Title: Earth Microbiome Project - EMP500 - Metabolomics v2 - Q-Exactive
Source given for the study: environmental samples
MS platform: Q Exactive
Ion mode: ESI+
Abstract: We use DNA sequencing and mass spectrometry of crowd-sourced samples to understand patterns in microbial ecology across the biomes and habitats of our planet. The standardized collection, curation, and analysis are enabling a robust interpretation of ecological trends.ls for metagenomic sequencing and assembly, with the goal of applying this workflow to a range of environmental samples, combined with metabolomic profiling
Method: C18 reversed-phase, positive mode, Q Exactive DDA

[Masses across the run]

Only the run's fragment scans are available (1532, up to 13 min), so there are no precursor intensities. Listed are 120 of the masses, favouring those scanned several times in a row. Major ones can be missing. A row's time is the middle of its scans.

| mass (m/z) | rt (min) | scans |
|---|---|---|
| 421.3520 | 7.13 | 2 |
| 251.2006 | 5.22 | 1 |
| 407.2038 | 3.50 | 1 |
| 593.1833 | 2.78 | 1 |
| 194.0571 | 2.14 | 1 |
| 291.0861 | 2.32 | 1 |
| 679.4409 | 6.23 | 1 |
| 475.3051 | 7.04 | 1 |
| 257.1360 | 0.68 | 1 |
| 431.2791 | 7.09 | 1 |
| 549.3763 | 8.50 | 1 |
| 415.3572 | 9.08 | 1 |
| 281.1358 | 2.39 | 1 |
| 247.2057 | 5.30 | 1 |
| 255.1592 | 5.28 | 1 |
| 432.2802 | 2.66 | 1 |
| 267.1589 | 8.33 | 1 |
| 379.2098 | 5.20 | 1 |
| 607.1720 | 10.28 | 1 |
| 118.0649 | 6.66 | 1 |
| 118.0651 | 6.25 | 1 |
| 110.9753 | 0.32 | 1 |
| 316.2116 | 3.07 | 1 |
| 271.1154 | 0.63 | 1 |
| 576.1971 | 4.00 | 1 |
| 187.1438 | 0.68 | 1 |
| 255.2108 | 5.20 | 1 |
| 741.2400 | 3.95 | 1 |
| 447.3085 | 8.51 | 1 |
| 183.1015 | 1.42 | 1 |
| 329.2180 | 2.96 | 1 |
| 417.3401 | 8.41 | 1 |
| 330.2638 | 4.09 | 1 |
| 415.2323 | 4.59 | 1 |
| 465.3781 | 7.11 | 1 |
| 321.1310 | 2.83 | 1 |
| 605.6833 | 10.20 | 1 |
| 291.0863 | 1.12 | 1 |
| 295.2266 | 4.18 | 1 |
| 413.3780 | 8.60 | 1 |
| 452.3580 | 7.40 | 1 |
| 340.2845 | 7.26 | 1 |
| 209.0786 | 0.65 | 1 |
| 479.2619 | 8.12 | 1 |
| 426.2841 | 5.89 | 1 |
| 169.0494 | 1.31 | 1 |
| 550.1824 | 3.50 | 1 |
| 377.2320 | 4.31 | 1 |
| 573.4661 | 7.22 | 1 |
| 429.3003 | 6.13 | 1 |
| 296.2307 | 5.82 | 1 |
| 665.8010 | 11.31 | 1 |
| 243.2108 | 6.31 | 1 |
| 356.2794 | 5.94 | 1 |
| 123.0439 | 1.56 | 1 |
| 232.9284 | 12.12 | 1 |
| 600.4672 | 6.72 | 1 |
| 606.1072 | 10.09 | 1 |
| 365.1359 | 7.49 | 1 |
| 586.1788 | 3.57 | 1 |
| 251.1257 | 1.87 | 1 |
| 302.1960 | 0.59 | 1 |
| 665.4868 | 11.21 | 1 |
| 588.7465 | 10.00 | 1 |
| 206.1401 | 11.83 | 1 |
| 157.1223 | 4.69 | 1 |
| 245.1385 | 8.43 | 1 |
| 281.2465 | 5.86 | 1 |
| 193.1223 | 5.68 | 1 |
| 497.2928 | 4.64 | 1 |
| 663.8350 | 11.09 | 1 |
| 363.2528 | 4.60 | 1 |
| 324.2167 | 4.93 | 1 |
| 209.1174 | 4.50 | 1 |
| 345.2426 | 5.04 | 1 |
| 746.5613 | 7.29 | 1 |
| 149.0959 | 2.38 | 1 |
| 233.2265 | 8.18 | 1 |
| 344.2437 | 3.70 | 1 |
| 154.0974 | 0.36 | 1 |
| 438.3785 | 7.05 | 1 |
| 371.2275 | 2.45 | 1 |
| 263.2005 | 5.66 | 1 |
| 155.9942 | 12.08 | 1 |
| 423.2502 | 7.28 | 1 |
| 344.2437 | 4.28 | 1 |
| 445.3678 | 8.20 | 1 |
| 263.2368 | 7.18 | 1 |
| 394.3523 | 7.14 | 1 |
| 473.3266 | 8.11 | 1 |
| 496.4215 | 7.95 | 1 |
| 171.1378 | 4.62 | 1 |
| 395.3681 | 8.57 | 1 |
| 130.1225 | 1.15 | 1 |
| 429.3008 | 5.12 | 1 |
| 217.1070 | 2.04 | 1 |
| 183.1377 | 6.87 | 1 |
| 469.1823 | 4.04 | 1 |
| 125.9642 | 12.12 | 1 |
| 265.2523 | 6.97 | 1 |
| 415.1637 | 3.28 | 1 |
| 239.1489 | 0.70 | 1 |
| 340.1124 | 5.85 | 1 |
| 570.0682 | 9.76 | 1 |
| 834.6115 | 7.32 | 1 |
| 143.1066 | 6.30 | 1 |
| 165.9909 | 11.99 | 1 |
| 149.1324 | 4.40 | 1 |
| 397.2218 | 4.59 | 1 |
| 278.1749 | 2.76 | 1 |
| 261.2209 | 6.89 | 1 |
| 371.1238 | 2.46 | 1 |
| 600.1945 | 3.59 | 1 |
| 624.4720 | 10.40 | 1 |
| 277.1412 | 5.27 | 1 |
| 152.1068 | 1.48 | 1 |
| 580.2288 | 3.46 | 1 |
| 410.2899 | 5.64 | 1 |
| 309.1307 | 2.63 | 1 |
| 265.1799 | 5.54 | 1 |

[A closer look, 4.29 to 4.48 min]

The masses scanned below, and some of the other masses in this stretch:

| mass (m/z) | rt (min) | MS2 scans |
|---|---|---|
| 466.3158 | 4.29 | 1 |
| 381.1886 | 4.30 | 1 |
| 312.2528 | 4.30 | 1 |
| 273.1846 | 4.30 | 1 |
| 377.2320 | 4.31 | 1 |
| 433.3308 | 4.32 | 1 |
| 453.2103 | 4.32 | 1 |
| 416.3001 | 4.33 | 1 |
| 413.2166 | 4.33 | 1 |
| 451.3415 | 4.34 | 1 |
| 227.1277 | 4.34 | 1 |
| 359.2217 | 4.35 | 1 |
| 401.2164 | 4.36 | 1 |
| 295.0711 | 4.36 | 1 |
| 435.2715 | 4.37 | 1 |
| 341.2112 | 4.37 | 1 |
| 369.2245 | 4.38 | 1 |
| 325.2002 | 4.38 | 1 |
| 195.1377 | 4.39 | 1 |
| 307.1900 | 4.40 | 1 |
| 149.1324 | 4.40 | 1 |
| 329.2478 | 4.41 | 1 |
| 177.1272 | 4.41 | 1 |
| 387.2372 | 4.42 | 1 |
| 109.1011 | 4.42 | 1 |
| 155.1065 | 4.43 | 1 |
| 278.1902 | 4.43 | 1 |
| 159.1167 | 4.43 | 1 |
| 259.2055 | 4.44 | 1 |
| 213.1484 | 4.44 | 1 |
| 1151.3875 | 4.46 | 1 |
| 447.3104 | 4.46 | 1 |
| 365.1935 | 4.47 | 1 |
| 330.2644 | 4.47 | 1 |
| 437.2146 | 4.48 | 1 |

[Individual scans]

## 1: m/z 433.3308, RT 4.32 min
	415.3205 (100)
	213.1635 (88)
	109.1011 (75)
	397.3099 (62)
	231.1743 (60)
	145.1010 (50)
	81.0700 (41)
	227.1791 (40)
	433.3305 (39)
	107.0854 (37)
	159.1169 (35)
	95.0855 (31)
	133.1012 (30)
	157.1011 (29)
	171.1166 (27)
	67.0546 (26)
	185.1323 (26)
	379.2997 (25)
Level 3: related to the [M+H-H2O]+ ion of Latimerol, CC(CCCC(CO)CO)C1CCC2C3C(O)CC4CC(O)CCC4(C)C3CC(O)C12C, with -H2 (-2.0157 Da). That gives C27H45O4+. Treat the relationship as a lead only.
Peak assignments:
  m/z 95.0855 C7H11+
  m/z 107.0854 C8H11+
  m/z 109.1011 C8H13+
  m/z 133.1012 C10H13+
  m/z 145.1010 C11H13+
  m/z 157.1011 C12H13+
  m/z 159.1169 C12H15+
  m/z 171.1166 C13H15+
  m/z 185.1323 C14H17+
  m/z 213.1635 C16H21+
  m/z 227.1791 C17H23+
  m/z 231.1743 C16H23O+
  m/z 379.2997 C27H39O+ (loss of 3 H2O)
  m/z 397.3099 C27H41O2+ (loss of 2 H2O)
  m/z 415.3205 C27H43O3+ (loss of H2O)
  m/z 433.3305 C27H45O4+ (precursor)

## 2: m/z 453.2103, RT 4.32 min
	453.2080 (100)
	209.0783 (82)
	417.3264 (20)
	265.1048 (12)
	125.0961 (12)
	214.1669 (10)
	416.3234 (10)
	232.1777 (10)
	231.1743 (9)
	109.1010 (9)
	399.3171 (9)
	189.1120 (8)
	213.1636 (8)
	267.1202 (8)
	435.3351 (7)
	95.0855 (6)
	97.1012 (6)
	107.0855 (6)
Ion C21H34NaO9+, likely [M+Na]+ of C21H34O9; structure open. This scan alone may not settle the call. Confidence 0.83.
Peak assignments:
  m/z 95.0855 C7H11+
  m/z 97.1012 C7H13+
  m/z 107.0855 C8H11+
  m/z 109.1010 C8H13+
  m/z 125.0961 C8H13O+
  m/z 189.1120 C9H17O4+
  m/z 209.0783 C9H14NaO4+
  m/z 213.1636 C16H21+
  m/z 231.1743 C16H23O+
  m/z 265.1048 C12H18NaO5+ (loss of C9H16O4)
  m/z 267.1202 C12H20NaO5+ (loss of C9H14O4)
  m/z 453.2080 C21H34NaO9+ (precursor)

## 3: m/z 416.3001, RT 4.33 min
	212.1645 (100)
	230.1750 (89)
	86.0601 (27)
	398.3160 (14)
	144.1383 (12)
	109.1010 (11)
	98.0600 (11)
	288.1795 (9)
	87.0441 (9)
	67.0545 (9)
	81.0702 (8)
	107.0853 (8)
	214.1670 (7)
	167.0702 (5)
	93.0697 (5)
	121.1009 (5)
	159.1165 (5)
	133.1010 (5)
Formula candidates: C22H42NO6+, score 0.75. If C22H42NO6+: peaks explained: 288.1795 C14H26NO5+, 230.1750 C12H24NO3+, 212.1645 C12H22NO2+, 167.0702 C9H11O3+, 159.1165 C12H15+, 144.1383 C8H18NO+, 133.1010 C10H13+, 109.1010 C8H13+, 107.0853 C8H11+, 98.0600 C5H8NO+, 93.0697 C7H9+, 87.0441 C4H7O2+, 86.0601 C4H8NO+, 81.0702 C6H9+, 67.0545 C5H7+.

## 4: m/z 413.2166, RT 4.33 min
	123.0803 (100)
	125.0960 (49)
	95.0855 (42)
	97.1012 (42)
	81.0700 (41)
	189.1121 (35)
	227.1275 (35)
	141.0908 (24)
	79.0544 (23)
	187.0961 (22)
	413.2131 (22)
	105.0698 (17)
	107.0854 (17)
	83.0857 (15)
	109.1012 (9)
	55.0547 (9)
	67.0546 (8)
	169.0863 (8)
Best ion formula, uncertain: C21H33O8+. This ion alone may not settle the call. Confidence 0.70.
Peak assignments:
  m/z 55.0547 C4H7+
  m/z 67.0546 C5H7+
  m/z 79.0544 C6H7+
  m/z 81.0700 C6H9+
  m/z 83.0857 C6H11+
  m/z 95.0855 C7H11+
  m/z 97.1012 C7H13+
  m/z 105.0698 C8H9+
  m/z 107.0854 C8H11+
  m/z 109.1012 C8H13+
  m/z 123.0803 C8H11O+
  m/z 125.0960 C8H13O+
  m/z 141.0908 C8H13O2+
  m/z 169.0863 C9H13O3+
  m/z 187.0961 C9H15O4+
  m/z 189.1121 C9H17O4+
  m/z 227.1275 C12H19O4+ (loss of C9H14O4)
  m/z 413.2131 C21H33O8+ (precursor)

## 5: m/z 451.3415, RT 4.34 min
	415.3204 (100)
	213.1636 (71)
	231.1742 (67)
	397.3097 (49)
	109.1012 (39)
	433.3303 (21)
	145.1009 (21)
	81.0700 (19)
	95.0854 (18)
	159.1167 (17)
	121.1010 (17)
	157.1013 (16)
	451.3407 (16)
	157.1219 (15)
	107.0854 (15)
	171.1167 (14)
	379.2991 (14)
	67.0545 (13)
Ion formula C27H47O5+; adduct and structure open. Confidence 1.00.
Peak assignments:
  m/z 67.0545 C5H7+
  m/z 81.0700 C6H9+
  m/z 95.0854 C7H11+
  m/z 107.0854 C8H11+
  m/z 109.1012 C8H13+
  m/z 145.1009 C11H13+
  m/z 157.1013 C12H13+
  m/z 157.1219 C9H17O2+
  m/z 159.1167 C12H15+
  m/z 171.1167 C13H15+
  m/z 213.1636 C16H21+
  m/z 231.1742 C16H23O+
  m/z 379.2991 C27H39O+
  m/z 397.3097 C27H41O2+ (loss of 3 H2O)
  m/z 415.3204 C27H43O3+ (loss of 2 H2O)
  m/z 433.3303 C27H45O4+ (loss of H2O)
  m/z 451.3407 C27H47O5+ (precursor)

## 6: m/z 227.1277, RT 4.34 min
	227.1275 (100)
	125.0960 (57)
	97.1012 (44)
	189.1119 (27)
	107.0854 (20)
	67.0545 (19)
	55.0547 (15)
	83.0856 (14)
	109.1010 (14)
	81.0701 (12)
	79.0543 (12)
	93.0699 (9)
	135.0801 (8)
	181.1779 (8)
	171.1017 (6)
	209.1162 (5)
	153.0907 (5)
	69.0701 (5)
Ion formula C12H19O4+; adduct and structure open. Confidence 1.00.
Peak assignments:
  m/z 55.0547 C4H7+ (loss of C8H12O4)
  m/z 67.0545 C5H7+ (loss of C7H12O4)
  m/z 69.0701 C5H9+ (loss of C7H10O4)
  m/z 79.0543 C6H7+ (loss of C6H12O4)
  m/z 81.0701 C6H9+ (loss of C6H10O4)
  m/z 83.0856 C6H11+ (loss of C6H8O4)
  m/z 93.0699 C7H9+ (loss of C5H10O4)
  m/z 97.1012 C7H13+ (loss of C5H6O4)
  m/z 107.0854 C8H11+ (loss of C4H8O4)
  m/z 109.1010 C8H13+ (loss of C4H6O4)
  m/z 125.0960 C8H13O+ (loss of C4H6O3)
  m/z 135.0801 C9H11O+ (loss of C3H8O3)
  m/z 153.0907 C9H13O2+ (loss of C3H6O2)
  m/z 171.1017 C9H15O3+ (loss of C3H4O)
  m/z 189.1119 C9H17O4+ (loss of C3H2)
  m/z 209.1162 C12H17O3+ (loss of H2O)
  m/z 227.1275 C12H19O4+ (precursor)

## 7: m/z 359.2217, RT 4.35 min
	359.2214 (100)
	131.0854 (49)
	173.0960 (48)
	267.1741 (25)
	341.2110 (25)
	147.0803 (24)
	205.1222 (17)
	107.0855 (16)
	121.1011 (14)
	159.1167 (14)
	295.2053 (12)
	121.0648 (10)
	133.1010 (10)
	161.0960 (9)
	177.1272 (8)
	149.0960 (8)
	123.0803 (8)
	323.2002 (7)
Ion formula C22H31O4+; adduct and structure open. Confidence 1.00.
Peak assignments:
  m/z 107.0855 C8H11+
  m/z 121.0648 C8H9O+
  m/z 123.0803 C8H11O+
  m/z 131.0854 C10H11+
  m/z 133.1010 C10H13+
  m/z 147.0803 C10H11O+
  m/z 149.0960 C10H13O+
  m/z 159.1167 C12H15+
  m/z 161.0960 C11H13O+ (loss of C11H18O3)
  m/z 173.0960 C12H13O+ (loss of C10H18O3)
  m/z 177.1272 C12H17O+ (loss of C10H14O3)
  m/z 205.1222 C13H17O2+ (loss of C9H14O2)
  m/z 267.1741 C19H23O+ (loss of C3H8O3)
  m/z 295.2053 C21H27O+ (loss of CH2O2 + H2O)
  m/z 323.2002 C22H27O2+ (loss of 2 H2O)
  m/z 341.2110 C22H29O3+ (loss of H2O)
  m/z 359.2214 C22H31O4+ (precursor)

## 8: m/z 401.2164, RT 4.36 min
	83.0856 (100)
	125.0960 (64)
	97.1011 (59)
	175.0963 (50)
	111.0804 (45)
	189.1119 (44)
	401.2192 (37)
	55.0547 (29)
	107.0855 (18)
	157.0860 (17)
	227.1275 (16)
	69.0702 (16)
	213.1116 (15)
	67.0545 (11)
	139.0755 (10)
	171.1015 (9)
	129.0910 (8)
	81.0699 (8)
Best ion formula, uncertain: C20H33O8+. Confidence 0.70.
Peak assignments:
  m/z 55.0547 C4H7+
  m/z 67.0545 C5H7+
  m/z 69.0702 C5H9+
  m/z 81.0699 C6H9+
  m/z 83.0856 C6H11+
  m/z 97.1011 C7H13+
  m/z 107.0855 C8H11+
  m/z 111.0804 C7H11O+
  m/z 125.0960 C8H13O+
  m/z 129.0910 C7H13O2+
  m/z 139.0755 C8H11O2+
  m/z 157.0860 C8H13O3+
  m/z 171.1015 C9H15O3+
  m/z 175.0963 C8H15O4+
  m/z 189.1119 C9H17O4+
  m/z 213.1116 C11H17O4+ (loss of C9H16O4)
  m/z 227.1275 C12H19O4+ (loss of C8H14O4)
  m/z 401.2192 C20H33O8+ (precursor)

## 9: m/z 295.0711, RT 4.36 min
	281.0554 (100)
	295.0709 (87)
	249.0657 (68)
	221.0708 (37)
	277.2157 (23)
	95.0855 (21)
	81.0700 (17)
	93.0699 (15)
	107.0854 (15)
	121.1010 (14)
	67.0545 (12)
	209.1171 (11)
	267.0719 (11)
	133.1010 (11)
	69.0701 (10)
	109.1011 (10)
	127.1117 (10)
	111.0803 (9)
Formula candidates: C8H15N4O6S+, score 0.13. Neutral losses: CH2O2 to 249.0657, C2H2O3 to 221.0708. Small ions: 133.1010 C10H13+, 111.0803 C7H11O+, 109.1011 C8H13+, 107.0854 C8H11+, 95.0855 C7H11+, 93.0699 C7H9+, 81.0700 C6H9+, 69.0701 C5H9+, 67.0545 C5H7+.

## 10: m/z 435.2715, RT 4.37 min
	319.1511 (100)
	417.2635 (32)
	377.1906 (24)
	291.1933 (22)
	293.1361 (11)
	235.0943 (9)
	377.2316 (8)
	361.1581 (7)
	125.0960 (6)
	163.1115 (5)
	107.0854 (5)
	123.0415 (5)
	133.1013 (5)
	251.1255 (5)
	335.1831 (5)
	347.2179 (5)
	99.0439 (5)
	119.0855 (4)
Small ions: 163.1115 C11H15O+, 133.1013 C10H13+, 125.0960 C8H13O+, 107.0854 C8H11+.

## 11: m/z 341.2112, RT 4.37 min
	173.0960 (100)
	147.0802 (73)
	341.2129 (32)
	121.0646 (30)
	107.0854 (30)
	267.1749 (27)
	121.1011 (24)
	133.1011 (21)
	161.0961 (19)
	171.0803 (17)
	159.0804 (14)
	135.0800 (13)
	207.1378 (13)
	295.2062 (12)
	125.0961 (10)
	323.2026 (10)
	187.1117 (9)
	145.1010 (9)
Ion formula C22H29O3+; adduct and structure open. Confidence 1.00. Class: Steroids and steroid derivatives.
Peak assignments:
  m/z 107.0854 C8H11+
  m/z 121.0646 C8H9O+
  m/z 125.0961 C8H13O+
  m/z 133.1011 C10H13+
  m/z 135.0800 C9H11O+
  m/z 145.1010 C11H13+ (loss of C11H16O3)
  m/z 147.0802 C10H11O+ (loss of C12H18O2)
  m/z 159.0804 C11H11O+ (loss of C11H18O2)
  m/z 161.0961 C11H13O+ (loss of C11H16O2)
  m/z 171.0803 C12H11O+ (loss of C10H18O2)
  m/z 173.0960 C12H13O+ (loss of C10H16O2)
  m/z 187.1117 C13H15O+ (loss of C9H14O2)
  m/z 207.1378 C13H19O2+ (loss of C9H10O)
  m/z 267.1749 C19H23O+ (loss of C3H6O2)
  m/z 295.2062 C21H27O+ (loss of CH2O2)
  m/z 341.2129 C22H29O3+ (precursor)

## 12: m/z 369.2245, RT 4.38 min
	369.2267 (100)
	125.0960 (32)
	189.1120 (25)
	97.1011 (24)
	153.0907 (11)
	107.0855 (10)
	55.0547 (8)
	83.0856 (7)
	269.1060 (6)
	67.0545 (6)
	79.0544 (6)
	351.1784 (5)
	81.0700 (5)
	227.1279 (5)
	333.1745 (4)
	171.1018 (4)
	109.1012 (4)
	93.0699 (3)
Ion C18H34NaO6+, likely [M+Na]+ of C18H34O6; structure open. This scan alone may not settle the call. Confidence 0.80.
Peak assignments:
  m/z 55.0547 C4H7+
  m/z 67.0545 C5H7+
  m/z 79.0544 C6H7+
  m/z 81.0700 C6H9+
  m/z 83.0856 C6H11+
  m/z 93.0699 C7H9+
  m/z 97.1011 C7H13+
  m/z 107.0855 C8H11+
  m/z 109.1012 C8H13+
  m/z 125.0960 C8H13O+
  m/z 153.0907 C9H13O2+
  m/z 171.1018 C9H15O3+ (loss of C9H19NaO3)
  m/z 189.1120 C9H17O4+ (loss of C9H17NaO2)
  m/z 227.1279 C12H19O4+
  m/z 369.2267 C18H34NaO6+ (precursor)

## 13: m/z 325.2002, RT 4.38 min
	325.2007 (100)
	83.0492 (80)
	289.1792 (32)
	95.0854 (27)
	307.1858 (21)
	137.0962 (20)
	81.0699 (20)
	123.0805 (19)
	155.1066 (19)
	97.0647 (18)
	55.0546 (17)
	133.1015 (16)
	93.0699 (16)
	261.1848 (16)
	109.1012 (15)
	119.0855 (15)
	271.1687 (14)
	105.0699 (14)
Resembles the [M+H-H2O]+ spectrum of FA 18:2;O3 (m/z 311.2217); the precursor differs by +O -H2. Ion formula C18H29O5+. The scaffold is a hypothesis.
Peak assignments:
  m/z 55.0546 C4H7+
  m/z 81.0699 C6H9+
  m/z 83.0492 C5H7O+
  m/z 93.0699 C7H9+
  m/z 95.0854 C7H11+
  m/z 97.0647 C6H9O+
  m/z 105.0699 C8H9+
  m/z 109.1012 C8H13+
  m/z 119.0855 C9H11+
  m/z 123.0805 C8H11O+
  m/z 133.1015 C10H13+ (loss of C8H16O5)
  m/z 137.0962 C9H13O+ (loss of C9H16O4)
  m/z 271.1687 C18H23O2+ (loss of 3 H2O)
  m/z 289.1792 C18H25O3+ (loss of 2 H2O)
  m/z 325.2007 C18H29O5+ (precursor)

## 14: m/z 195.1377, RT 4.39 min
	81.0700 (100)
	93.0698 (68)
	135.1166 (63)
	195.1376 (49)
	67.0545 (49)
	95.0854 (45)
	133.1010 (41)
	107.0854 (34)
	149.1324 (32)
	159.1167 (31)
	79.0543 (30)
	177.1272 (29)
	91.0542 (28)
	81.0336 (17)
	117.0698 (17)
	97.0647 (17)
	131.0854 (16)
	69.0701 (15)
Ion formula C12H19O2+; adduct and structure open. Confidence 1.00.
Peak assignments:
  m/z 67.0545 C5H7+ (loss of C7H12O2)
  m/z 69.0701 C5H9+ (loss of C7H10O2)
  m/z 79.0543 C6H7+ (loss of C6H12O2)
  m/z 81.0336 C5H5O+ (loss of C7H14O)
  m/z 81.0700 C6H9+ (loss of C6H10O2)
  m/z 91.0542 C7H7+ (loss of C5H12O2)
  m/z 93.0698 C7H9+ (loss of C5H10O2)
  m/z 95.0854 C7H11+ (loss of C5H8O2)
  m/z 97.0647 C6H9O+ (loss of C6H10O)
  m/z 107.0854 C8H11+ (loss of C4H8O2)
  m/z 117.0698 C9H9+
  m/z 131.0854 C10H11+
  m/z 133.1010 C10H13+ (loss of C2H6O2)
  m/z 135.1166 C10H15+ (loss of C2H4O2)
  m/z 149.1324 C11H17+ (loss of CH2O2)
  m/z 159.1167 C12H15+ (loss of 2 H2O)
  m/z 177.1272 C12H17O+ (loss of H2O)
  m/z 195.1376 C12H19O2+ (precursor)

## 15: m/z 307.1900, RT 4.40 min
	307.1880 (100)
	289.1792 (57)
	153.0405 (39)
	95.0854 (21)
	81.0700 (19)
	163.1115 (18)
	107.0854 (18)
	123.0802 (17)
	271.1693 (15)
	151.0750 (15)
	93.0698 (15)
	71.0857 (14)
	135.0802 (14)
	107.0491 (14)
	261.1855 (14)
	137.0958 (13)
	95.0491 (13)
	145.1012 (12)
Neutral losses: H2O to 289.1792, 2 H2O to 271.1693, CH2O2 to 261.1855. Small ions: 163.1115 C11H15O+, 145.1012 C11H13+, 137.0958 C9H13O+, 135.0802 C9H11O+, 123.0802 C8H11O+, 107.0854 C8H11+, 107.0491 C7H7O+, 95.0854 C7H11+, 95.0491 C6H7O+, 93.0698 C7H9+, 81.0700 C6H9+, 71.0857 C5H11+.

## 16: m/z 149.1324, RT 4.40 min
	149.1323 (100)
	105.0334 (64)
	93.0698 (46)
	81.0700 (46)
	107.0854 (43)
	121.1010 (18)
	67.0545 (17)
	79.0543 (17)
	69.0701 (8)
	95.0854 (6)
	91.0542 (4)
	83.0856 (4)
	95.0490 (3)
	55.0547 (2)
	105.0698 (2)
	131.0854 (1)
Ion formula C11H17+; adduct and structure open. Confidence 1.00.
Peak assignments:
  m/z 67.0545 C5H7+ (loss of C6H10)
  m/z 69.0701 C5H9+ (loss of C6H8)
  m/z 79.0543 C6H7+ (loss of C5H10)
  m/z 81.0700 C6H9+ (loss of C5H8)
  m/z 83.0856 C6H11+ (loss of C5H6)
  m/z 91.0542 C7H7+ (loss of C4H10)
  m/z 93.0698 C7H9+ (loss of C4H8)
  m/z 95.0854 C7H11+ (loss of C4H6)
  m/z 107.0854 C8H11+ (loss of C3H6)
  m/z 149.1323 C11H17+ (precursor)

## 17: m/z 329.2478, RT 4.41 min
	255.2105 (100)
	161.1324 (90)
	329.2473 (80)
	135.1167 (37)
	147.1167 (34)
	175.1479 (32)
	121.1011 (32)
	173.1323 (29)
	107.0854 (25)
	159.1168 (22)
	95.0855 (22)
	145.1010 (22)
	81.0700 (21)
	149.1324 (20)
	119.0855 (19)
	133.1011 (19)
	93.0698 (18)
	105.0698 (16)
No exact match. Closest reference: Androsterone, CC12CCC3C(CCC4CC(O)CCC43C)C1CCC2=O ([M+H-H2O]+ 273.2213), shifted by +56.0262 (+C3H4O). Ion formula C22H33O2+. The scaffold is a hypothesis.
Peak assignments:
  m/z 81.0700 C6H9+
  m/z 93.0698 C7H9+
  m/z 95.0855 C7H11+
  m/z 105.0698 C8H9+
  m/z 107.0854 C8H11+
  m/z 119.0855 C9H11+
  m/z 133.1011 C10H13+ (loss of C12H20O2)
  m/z 135.1167 C10H15+ (loss of C12H18O2)
  m/z 145.1010 C11H13+ (loss of C11H20O2)
  m/z 147.1167 C11H15+ (loss of C11H18O2)
  m/z 149.1324 C11H17+ (loss of C11H16O2)
  m/z 159.1168 C12H15+ (loss of C10H18O2)
  m/z 161.1324 C12H17+ (loss of C10H16O2)
  m/z 173.1323 C13H17+ (loss of C9H16O2)
  m/z 175.1479 C13H19+ (loss of C9H14O2)
  m/z 255.2105 C19H27+ (loss of C3H6O2)
  m/z 329.2473 C22H33O2+ (precursor)

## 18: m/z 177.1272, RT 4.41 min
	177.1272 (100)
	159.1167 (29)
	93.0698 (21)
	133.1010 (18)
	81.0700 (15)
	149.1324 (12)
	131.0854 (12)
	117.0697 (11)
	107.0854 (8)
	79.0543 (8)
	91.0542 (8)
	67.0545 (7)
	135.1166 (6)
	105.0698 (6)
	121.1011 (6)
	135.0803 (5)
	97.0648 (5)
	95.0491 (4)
Ion formula C12H17O+; adduct and structure open. Confidence 1.00.
Peak assignments:
  m/z 67.0545 C5H7+ (loss of C7H10O)
  m/z 79.0543 C6H7+ (loss of C6H10O)
  m/z 81.0700 C6H9+ (loss of C6H8O)
  m/z 91.0542 C7H7+ (loss of C5H10O)
  m/z 93.0698 C7H9+ (loss of C5H8O)
  m/z 95.0491 C6H7O+ (loss of C6H10)
  m/z 97.0648 C6H9O+ (loss of C6H8)
  m/z 105.0698 C8H9+ (loss of C4H8O)
  m/z 107.0854 C8H11+ (loss of C4H6O)
  m/z 117.0697 C9H9+ (loss of C3H8O)
  m/z 131.0854 C10H11+ (loss of C2H6O)
  m/z 133.1010 C10H13+ (loss of C2H4O)
  m/z 135.0803 C9H11O+ (loss of C3H6)
  m/z 135.1166 C10H15+ (loss of C2H2O)
  m/z 149.1324 C11H17+ (loss of CO)
  m/z 159.1167 C12H15+ (loss of H2O)
  m/z 177.1272 C12H17O+ (precursor)

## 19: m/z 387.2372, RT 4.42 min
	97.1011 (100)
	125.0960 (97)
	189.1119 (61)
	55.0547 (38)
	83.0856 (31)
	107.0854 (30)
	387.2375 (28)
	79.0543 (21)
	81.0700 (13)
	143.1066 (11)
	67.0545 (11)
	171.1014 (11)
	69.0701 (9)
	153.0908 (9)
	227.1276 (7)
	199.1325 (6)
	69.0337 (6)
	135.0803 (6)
Ion formula C20H35O7+; adduct and structure open. Confidence 1.00.
Peak assignments:
  m/z 55.0547 C4H7+
  m/z 67.0545 C5H7+
  m/z 69.0337 C4H5O+
  m/z 69.0701 C5H9+
  m/z 79.0543 C6H7+
  m/z 81.0700 C6H9+
  m/z 83.0856 C6H11+
  m/z 97.1011 C7H13+
  m/z 107.0854 C8H11+
  m/z 125.0960 C8H13O+
  m/z 135.0803 C9H11O+
  m/z 143.1066 C8H15O2+
  m/z 153.0908 C9H13O2+
  m/z 171.1014 C9H15O3+
  m/z 189.1119 C9H17O4+ (loss of C11H18O3)
  m/z 199.1325 C11H19O3+ (loss of C9H16O4)
  m/z 227.1276 C12H19O4+ (loss of C8H16O3)
  m/z 387.2375 C20H35O7+ (precursor)

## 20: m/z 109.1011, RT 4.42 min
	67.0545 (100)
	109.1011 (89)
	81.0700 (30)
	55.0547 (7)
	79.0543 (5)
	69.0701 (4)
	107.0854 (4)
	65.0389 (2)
Ion formula C8H13+; adduct and structure open. Confidence 1.00.
Peak assignments:
  m/z 55.0547 C4H7+ (loss of C4H6)
  m/z 67.0545 C5H7+ (loss of C3H6)
  m/z 79.0543 C6H7+ (loss of C2H6)
  m/z 81.0700 C6H9+ (loss of C2H4)
  m/z 109.1011 C8H13+ (precursor)

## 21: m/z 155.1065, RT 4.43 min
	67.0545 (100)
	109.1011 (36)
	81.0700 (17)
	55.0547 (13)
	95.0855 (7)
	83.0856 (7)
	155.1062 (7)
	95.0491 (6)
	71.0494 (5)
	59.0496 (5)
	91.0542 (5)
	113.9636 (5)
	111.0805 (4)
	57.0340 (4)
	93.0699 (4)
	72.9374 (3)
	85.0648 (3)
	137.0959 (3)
Ion formula C9H15O2+; adduct and structure open. Confidence 1.00.
Peak assignments:
  m/z 55.0547 C4H7+ (loss of C5H8O2)
  m/z 59.0496 C3H7O+ (loss of C6H8O)
  m/z 67.0545 C5H7+ (loss of C4H8O2)
  m/z 71.0494 C4H7O+ (loss of C5H8O)
  m/z 81.0700 C6H9+ (loss of C3H6O2)
  m/z 83.0856 C6H11+ (loss of C3H4O2)
  m/z 91.0542 C7H7+
  m/z 95.0491 C6H7O+ (loss of C3H8O)
  m/z 95.0855 C7H11+ (loss of C2H4O2)
  m/z 109.1011 C8H13+ (loss of CH2O2)
  m/z 111.0805 C7H11O+ (loss of C2H4O)
  m/z 155.1062 C9H15O2+ (precursor)

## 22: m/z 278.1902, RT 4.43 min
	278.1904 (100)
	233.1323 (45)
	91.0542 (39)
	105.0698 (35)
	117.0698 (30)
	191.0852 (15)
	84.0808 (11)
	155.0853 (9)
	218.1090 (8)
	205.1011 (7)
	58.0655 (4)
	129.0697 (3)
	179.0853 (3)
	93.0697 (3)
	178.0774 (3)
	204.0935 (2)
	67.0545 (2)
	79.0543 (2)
[M+H]+, C20H23N, c1ccc2c(c1)CCc1ccccc1C2=CCCN(C)C, Amitriptyline [level 2] No standard was run, so an isomer is possible. Compound class: Benzenoids > Dibenzocycloheptenes.
Peak assignments:
  m/z 58.0655 C3H8N+ dimethyliminium
  m/z 84.0808 C5H10N+ (loss of C15H14)
  m/z 91.0542 C7H7+ benzyl/tropylium
  m/z 105.0698 C8H9+ (loss of C12H15N)
  m/z 117.0698 C9H9+ (loss of C11H15N)
  m/z 129.0697 C10H9+ (loss of C10H15N)
  m/z 155.0853 C12H11+ (loss of C8H13N)
  m/z 179.0853 C14H11+ (loss of C6H13N)
  m/z 191.0852 C15H11+ (loss of C5H13N)
  m/z 205.1011 C16H13+ (piece *C=C1c2ccccc2CCc2ccccc21)
  m/z 218.1090 C17H14+•
  m/z 233.1323 C18H17+ (loss of C2H7N)
  m/z 278.1904 C20H24N+ (precursor)

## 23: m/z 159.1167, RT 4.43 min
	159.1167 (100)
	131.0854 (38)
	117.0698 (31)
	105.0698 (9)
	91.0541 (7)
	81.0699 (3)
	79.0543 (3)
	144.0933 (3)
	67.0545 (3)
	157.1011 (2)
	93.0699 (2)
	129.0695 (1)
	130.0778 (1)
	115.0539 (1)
Ion formula C12H15+; adduct and structure open. Confidence 1.00.
Peak assignments:
  m/z 67.0545 C5H7+ (loss of C7H8)
  m/z 79.0543 C6H7+ (loss of C6H8)
  m/z 81.0699 C6H9+ (loss of C6H6)
  m/z 91.0541 C7H7+ (loss of C5H8)
  m/z 93.0699 C7H9+ (loss of C5H6)
  m/z 105.0698 C8H9+ (loss of C4H6)
  m/z 117.0698 C9H9+ (loss of C3H6)
  m/z 131.0854 C10H11+ (loss of C2H4)
  m/z 159.1167 C12H15+ (precursor)

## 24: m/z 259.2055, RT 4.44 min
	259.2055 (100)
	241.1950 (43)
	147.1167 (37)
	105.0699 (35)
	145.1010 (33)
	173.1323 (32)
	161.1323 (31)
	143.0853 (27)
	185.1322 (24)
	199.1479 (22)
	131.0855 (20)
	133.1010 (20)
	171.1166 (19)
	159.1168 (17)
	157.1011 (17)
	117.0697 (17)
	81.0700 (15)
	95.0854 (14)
Ion formula C18H27O+; adduct and structure open. Confidence 1.00. Class: Fatty Acyls.
Peak assignments:
  m/z 81.0700 C6H9+ (loss of C12H18O)
  m/z 95.0854 C7H11+ (loss of C11H16O)
  m/z 105.0699 C8H9+ (loss of C10H18O)
  m/z 117.0697 C9H9+ (loss of C9H18O)
  m/z 131.0855 C10H11+ (loss of C8H16O)
  m/z 133.1010 C10H13+ (loss of C8H14O)
  m/z 143.0853 C11H11+ (loss of C7H16O)
  m/z 145.1010 C11H13+ (loss of C7H14O)
  m/z 147.1167 C11H15+ (loss of C7H12O)
  m/z 157.1011 C12H13+ (loss of C6H14O)
  m/z 159.1168 C12H15+ (loss of C6H12O)
  m/z 161.1323 C12H17+ (loss of C6H10O)
  m/z 171.1166 C13H15+ (loss of C5H12O)
  m/z 173.1323 C13H17+ (loss of C5H10O)
  m/z 185.1322 C14H17+ (loss of C4H10O)
  m/z 199.1479 C15H19+ (loss of C3H8O)
  m/z 241.1950 C18H25+ (loss of H2O)
  m/z 259.2055 C18H27O+ (precursor)

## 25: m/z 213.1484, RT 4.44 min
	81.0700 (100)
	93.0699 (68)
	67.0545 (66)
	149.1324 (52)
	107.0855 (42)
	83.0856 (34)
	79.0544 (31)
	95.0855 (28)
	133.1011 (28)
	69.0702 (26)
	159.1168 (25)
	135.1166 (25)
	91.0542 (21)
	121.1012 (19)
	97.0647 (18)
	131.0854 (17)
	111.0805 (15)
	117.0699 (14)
Ion formula C12H21O3+; adduct and structure open. Confidence 1.00.
Peak assignments:
  m/z 67.0545 C5H7+ (loss of C7H14O3)
  m/z 69.0702 C5H9+ (loss of C7H12O3)
  m/z 79.0544 C6H7+ (loss of C6H14O3)
  m/z 81.0700 C6H9+ (loss of C6H12O3)
  m/z 83.0856 C6H11+ (loss of C6H10O3)
  m/z 91.0542 C7H7+
  m/z 93.0699 C7H9+ (loss of C5H12O3)
  m/z 95.0855 C7H11+ (loss of C5H10O3)
  m/z 97.0647 C6H9O+ (loss of C6H12O2)
  m/z 107.0855 C8H11+ (loss of C4H10O3)
  m/z 111.0805 C7H11O+ (loss of C5H10O2)
  m/z 117.0699 C9H9+
  m/z 131.0854 C10H11+
  m/z 133.1011 C10H13+
  m/z 135.1166 C10H15+ (loss of C2H6O3)
  m/z 149.1324 C11H17+ (loss of CH2O2 + H2O)
  m/z 159.1168 C12H15+ (loss of 3 H2O)

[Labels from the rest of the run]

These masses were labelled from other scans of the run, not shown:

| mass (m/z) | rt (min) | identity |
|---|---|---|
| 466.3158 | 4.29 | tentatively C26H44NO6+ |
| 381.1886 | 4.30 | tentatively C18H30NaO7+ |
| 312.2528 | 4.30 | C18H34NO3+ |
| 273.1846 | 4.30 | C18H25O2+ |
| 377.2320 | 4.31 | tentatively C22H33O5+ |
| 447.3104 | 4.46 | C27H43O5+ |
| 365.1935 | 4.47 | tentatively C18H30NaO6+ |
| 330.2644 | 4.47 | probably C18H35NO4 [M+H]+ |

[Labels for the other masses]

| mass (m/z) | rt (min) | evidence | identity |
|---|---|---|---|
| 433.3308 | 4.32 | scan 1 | C27H45O4+ |
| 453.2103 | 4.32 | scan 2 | probably C21H34O9 [M+Na]+ |
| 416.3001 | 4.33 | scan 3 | unlabelled |
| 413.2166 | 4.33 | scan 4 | tentatively C21H33O8+ |
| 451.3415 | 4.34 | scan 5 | C27H47O5+ |
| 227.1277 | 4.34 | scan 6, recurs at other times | C12H19O4+ (perhaps background, or a peak's tail) |
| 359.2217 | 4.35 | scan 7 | C22H31O4+ |
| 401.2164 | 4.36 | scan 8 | tentatively C20H33O8+ |
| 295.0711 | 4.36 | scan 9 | unlabelled |
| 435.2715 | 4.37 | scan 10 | unlabelled |
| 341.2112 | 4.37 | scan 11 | C22H29O3+ |
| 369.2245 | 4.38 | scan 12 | probably C18H34O6 [M+Na]+ |
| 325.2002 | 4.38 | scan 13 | C18H29O5+ |
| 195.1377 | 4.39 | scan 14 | C12H19O2+ |
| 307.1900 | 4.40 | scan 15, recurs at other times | unlabelled (perhaps background, or a peak's tail) |
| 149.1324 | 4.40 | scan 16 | C11H17+ |
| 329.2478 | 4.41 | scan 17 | C22H33O2+ |
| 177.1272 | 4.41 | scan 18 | C12H17O+ |
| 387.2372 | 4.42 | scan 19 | C20H35O7+ |
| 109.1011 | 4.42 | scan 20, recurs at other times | C8H13+ (perhaps background, or a peak's tail) |
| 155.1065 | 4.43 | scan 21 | C9H15O2+ |
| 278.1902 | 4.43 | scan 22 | putatively Amitriptyline, C20H23N [M+H]+ |
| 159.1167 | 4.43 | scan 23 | C12H15+ |
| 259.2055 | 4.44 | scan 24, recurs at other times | C18H27O+ (perhaps background, or a peak's tail) |
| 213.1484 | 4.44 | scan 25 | C12H21O3+ |
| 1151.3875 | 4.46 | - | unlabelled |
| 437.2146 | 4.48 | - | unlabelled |